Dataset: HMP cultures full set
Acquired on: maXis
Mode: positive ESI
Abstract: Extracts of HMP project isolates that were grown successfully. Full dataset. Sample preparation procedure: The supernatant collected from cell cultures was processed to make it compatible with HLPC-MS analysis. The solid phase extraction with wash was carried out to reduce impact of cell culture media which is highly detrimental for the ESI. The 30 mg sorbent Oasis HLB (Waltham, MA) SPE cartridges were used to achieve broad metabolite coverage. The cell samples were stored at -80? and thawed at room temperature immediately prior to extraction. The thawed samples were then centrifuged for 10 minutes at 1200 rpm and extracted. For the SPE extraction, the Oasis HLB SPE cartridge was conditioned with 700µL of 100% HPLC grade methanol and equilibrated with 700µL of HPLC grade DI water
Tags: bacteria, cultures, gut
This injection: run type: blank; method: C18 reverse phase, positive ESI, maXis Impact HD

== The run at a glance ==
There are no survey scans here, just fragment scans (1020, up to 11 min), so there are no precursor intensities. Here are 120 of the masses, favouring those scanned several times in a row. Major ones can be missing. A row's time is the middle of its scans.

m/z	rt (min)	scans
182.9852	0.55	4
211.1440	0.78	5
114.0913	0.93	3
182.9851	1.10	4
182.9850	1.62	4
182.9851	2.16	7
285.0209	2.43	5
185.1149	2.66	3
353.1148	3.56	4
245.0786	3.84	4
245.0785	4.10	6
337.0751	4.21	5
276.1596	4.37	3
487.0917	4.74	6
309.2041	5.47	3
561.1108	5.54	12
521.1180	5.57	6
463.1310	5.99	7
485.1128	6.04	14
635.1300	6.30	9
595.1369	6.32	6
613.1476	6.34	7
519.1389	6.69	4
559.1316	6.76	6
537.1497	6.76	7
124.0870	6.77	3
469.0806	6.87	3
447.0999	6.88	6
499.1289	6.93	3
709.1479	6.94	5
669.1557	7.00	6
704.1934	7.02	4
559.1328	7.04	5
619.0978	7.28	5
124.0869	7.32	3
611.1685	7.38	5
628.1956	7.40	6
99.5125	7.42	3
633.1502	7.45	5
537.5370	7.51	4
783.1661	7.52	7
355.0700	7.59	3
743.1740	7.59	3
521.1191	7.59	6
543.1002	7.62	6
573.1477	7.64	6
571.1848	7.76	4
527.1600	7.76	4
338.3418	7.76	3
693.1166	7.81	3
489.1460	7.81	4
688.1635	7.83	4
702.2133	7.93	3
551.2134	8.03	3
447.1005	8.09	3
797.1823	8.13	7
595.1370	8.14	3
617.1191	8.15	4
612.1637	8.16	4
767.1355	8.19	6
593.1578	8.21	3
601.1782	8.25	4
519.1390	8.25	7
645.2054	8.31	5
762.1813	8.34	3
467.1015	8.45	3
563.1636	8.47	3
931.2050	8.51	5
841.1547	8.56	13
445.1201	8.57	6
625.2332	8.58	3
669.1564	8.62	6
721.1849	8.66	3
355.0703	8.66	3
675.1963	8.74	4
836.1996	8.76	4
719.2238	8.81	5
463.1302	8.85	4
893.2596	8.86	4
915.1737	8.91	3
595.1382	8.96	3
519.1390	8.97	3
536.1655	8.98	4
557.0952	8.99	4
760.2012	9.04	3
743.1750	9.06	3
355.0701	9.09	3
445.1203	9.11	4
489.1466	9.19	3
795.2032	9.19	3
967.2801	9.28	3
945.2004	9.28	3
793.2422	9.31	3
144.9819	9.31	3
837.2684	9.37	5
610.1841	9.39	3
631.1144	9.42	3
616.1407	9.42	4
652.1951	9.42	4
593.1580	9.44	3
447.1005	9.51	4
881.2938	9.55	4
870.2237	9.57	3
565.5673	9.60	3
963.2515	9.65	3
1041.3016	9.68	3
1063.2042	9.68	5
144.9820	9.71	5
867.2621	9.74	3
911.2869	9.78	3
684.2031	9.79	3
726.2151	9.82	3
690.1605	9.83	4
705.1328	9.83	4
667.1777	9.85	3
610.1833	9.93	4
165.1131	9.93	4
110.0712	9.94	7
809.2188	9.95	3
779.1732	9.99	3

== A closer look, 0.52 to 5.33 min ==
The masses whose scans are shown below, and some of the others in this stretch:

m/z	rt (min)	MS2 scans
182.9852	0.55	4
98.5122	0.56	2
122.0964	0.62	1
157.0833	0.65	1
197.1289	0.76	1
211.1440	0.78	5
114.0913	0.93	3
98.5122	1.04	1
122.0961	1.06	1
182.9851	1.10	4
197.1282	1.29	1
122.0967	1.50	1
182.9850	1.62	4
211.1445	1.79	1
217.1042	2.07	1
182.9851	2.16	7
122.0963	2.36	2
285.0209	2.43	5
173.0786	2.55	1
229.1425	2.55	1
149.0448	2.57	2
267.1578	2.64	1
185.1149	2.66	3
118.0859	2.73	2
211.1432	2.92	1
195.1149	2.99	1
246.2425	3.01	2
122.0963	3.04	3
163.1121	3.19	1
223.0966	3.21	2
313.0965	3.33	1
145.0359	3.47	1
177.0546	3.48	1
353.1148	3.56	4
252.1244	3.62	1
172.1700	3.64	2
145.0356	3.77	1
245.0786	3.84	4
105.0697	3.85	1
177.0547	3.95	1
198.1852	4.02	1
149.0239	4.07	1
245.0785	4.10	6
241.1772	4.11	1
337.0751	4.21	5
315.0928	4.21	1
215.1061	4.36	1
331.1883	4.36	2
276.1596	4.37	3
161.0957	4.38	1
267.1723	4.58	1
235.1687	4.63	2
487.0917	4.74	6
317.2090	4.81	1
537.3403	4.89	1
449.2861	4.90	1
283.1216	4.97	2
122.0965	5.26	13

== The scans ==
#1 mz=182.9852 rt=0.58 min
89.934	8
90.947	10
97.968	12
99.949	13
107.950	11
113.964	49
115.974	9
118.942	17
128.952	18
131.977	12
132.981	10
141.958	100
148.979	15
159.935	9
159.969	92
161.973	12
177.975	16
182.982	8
Likely inorganic or metal-containing ion. This scan alone may not settle the call.

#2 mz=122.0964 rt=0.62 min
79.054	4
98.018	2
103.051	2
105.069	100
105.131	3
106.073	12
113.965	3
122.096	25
Ion formula C8H12N+; adduct and structure open. This scan alone may not settle the call.
Peaks: 122.096 precursor; 105.069 C8H9+ loss of NH3; 79.054 C6H7+ loss of C2H5N

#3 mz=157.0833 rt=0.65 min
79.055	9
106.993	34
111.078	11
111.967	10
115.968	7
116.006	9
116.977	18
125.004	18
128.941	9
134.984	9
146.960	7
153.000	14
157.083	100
Tentative composition C6H14NaO3+. This spectrum alone may not be enough to confirm it.

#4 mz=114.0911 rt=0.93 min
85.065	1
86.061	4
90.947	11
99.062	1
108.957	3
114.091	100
Likely formula C6H11NO ([M+H]+, ion C6H12NO+).

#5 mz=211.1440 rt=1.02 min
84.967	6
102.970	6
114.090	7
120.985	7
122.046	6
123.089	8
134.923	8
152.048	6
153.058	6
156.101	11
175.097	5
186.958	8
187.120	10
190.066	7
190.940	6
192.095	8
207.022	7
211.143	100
Tentative composition C11H19N2O2+.

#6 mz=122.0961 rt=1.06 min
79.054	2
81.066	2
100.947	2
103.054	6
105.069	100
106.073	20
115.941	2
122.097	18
Tentative composition C8H12N+. This scan alone may not settle the call.
Peaks: 122.097 precursor; 105.069 C8H9+ loss of NH3

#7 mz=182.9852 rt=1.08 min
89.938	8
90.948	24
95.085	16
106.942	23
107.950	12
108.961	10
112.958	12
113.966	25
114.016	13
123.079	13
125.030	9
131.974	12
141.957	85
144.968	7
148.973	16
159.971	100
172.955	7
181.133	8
Likely inorganic or metal-containing ion. This scan alone may not settle the call.

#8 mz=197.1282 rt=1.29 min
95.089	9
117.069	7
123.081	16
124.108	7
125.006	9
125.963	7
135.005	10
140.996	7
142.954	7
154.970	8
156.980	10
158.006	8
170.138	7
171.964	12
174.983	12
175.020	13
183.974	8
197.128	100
Tentative composition C10H17N2O2+.

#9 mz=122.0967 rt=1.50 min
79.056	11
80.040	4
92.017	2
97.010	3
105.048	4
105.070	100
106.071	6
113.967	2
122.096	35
Ion formula C8H12N+; adduct and structure open. This scan alone may not settle the call.
Peaks: 122.096 precursor; 105.070 C8H9+ loss of NH3

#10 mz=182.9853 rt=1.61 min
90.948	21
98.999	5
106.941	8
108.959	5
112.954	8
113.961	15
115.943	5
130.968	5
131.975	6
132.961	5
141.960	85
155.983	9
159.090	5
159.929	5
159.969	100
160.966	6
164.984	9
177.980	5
Likely inorganic or metal-containing ion.

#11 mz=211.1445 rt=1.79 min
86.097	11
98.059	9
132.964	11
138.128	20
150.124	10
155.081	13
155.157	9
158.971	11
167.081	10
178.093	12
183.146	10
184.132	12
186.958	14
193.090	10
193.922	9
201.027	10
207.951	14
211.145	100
Tentative composition C11H19N2O2+.

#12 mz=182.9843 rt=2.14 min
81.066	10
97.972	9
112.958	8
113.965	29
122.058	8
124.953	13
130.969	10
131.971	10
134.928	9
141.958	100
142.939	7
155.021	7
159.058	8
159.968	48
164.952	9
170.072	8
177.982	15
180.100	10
Likely inorganic or metal-containing ion. This scan alone may not settle the call.

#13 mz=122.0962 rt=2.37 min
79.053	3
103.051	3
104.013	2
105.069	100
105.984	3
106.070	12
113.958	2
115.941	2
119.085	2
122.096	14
Ion formula C8H12N+; adduct and structure open. This scan alone may not settle the call.
Peaks: 122.096 precursor; 105.069 C8H9+ loss of NH3

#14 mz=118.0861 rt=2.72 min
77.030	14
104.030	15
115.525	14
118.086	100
Tentative composition C5H12NO2+. This scan alone may not settle the call.

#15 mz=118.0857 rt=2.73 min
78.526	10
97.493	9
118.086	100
Tentative composition C5H12NO2+. This scan alone may not settle the call.

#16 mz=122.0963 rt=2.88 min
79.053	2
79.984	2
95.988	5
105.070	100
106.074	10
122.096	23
Ion formula C8H12N+; adduct and structure open. This scan alone may not settle the call.
Peaks: 122.096 precursor; 105.070 C8H9+ loss of NH3

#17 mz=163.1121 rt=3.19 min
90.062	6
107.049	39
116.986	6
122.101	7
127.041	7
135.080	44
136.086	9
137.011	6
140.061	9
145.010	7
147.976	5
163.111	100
Likely formula C11H14O ([M+H]+, ion C11H15O+). This scan alone may not settle the call.
Peaks: 163.111 precursor; 135.080 C9H11O+ loss of C2H4; 107.049 C7H7O+ loss of C4H8

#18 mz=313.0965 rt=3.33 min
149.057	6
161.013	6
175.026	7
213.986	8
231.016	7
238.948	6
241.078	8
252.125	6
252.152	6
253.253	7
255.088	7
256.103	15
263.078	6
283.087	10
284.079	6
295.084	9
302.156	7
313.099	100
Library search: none. Formula: undetermined. Mass differences fit H2O to 295.084, CH2O to 283.087.

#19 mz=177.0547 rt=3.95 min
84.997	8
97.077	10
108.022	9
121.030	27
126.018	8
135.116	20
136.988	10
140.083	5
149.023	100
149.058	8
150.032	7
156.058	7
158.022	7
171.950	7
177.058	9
Likely formula C10H8O3 ([M+H]+, ion C10H9O3+).
Structure candidates for C10H8O3 [M+H]+, most likely first: 0.13 spiro[2H-chromene-3,2'-oxirane]-4-one, O=C1c2ccccc2OCC12CO2; 0.12 spiro[1,3-benzodioxine-2,1'-cyclopropane]-4-one, O=C1OC2(CC2)Oc2ccccc21; 0.05 2,3-dihydrofuro[2,3-g][1,4]benzodioxine, c1cc2cc3c(cc2o1)OCCO3; 0.70 not listed
Peaks: 149.058 C9H9O2+ loss of CO; 149.023 C8H5O3+ loss of C2H4

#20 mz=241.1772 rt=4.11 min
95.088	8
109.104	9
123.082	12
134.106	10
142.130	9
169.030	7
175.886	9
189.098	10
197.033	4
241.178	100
Tentative composition C12H26NaO3+.

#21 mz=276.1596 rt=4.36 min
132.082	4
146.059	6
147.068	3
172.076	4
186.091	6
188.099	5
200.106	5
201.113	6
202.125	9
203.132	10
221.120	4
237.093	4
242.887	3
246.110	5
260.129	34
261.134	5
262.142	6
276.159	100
Likely formula C16H21NO3 ([M+H]+, ion C16H22NO3+).
Peaks: 276.159 precursor; 262.142 C15H20NO3+ loss of CH2; 260.129 C15H18NO3+ loss of CH4; 246.110 C14H16NO3+ loss of C2H6; 221.120 C16H15N+•; 201.113 C13H15NO+•; 200.106 C13H14NO+ loss of C3H8O2; 186.091 C12H12NO+ loss of C4H10O2; 172.076 C11H10NO+; 147.068 C9H9NO+•; 146.059 C9H8NO+

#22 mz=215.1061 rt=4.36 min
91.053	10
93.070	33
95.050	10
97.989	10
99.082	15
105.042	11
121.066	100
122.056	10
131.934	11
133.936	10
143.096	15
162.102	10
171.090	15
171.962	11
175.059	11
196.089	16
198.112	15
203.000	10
Likely formula C14H14O2 ([M+H]+, ion C14H15O2+).
Peaks: 196.089 C14H12O+•; 121.066 C8H9O+ loss of C6H6O; 95.050 C6H7O+; 93.070 C7H9+; 91.053 C7H7+

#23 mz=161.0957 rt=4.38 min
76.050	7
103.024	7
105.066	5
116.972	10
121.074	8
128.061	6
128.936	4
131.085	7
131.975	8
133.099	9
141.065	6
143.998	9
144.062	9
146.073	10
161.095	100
Tentative composition C11H13O+.

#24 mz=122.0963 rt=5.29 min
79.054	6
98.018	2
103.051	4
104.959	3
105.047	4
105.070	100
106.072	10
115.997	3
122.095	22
Ion formula C8H12N+; adduct and structure open. Likely class: Benzene and substituted derivatives.
Peaks: 122.095 precursor; 105.070 C8H9+ loss of NH3; 79.054 C6H7+ loss of C2H5N

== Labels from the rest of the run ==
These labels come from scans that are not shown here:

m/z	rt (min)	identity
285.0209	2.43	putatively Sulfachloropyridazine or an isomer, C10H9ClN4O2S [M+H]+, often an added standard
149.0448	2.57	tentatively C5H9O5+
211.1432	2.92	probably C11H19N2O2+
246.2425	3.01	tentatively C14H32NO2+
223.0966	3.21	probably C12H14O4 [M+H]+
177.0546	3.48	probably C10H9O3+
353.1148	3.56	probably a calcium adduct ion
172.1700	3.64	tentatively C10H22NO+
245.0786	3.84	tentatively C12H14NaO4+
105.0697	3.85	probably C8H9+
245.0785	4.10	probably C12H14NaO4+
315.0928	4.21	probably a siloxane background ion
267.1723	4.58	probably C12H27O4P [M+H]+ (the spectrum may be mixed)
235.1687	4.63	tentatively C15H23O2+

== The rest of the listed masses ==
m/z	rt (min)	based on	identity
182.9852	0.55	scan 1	probably an inorganic or metal-containing ion
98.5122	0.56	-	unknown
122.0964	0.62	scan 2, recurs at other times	probably C8H12N+ (perhaps background, or a peak's tail)
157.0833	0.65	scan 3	tentatively C6H14NaO3+
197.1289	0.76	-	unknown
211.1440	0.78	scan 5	tentatively C11H19N2O2+
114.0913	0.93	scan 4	probably C6H11NO [M+H]+
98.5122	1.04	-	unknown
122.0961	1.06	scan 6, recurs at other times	tentatively C8H12N+ (perhaps background, or a peak's tail)
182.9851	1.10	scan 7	probably an inorganic or metal-containing ion
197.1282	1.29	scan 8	tentatively C10H17N2O2+
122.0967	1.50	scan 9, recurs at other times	probably C8H12N+ (perhaps background, or a peak's tail)
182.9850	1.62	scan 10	probably an inorganic or metal-containing ion
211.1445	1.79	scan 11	tentatively C11H19N2O2+
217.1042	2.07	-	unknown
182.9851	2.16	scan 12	probably an inorganic or metal-containing ion
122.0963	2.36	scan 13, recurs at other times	probably C8H12N+ (perhaps background, or a peak's tail)
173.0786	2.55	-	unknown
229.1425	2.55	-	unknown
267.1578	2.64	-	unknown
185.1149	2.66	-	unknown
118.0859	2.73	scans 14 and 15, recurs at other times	tentatively C5H12NO2+ (perhaps background, or a peak's tail)
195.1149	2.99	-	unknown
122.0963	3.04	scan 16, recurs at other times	probably C8H12N+ (perhaps background, or a peak's tail)
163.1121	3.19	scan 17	probably C11H14O [M+H]+
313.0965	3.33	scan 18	unknown
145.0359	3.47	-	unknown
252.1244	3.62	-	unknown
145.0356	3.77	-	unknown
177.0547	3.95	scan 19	probably C10H8O3 [M+H]+
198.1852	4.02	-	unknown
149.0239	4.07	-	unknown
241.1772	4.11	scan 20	tentatively C12H26NaO3+
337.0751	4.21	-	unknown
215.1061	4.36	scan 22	probably C14H14O2 [M+H]+
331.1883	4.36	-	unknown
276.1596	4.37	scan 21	probably C16H21NO3 [M+H]+
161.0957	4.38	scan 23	tentatively C11H13O+
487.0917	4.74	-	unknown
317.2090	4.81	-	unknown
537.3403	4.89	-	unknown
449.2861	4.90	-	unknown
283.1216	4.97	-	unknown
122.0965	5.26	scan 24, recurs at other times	C8H12N+ (perhaps background, or a peak's tail)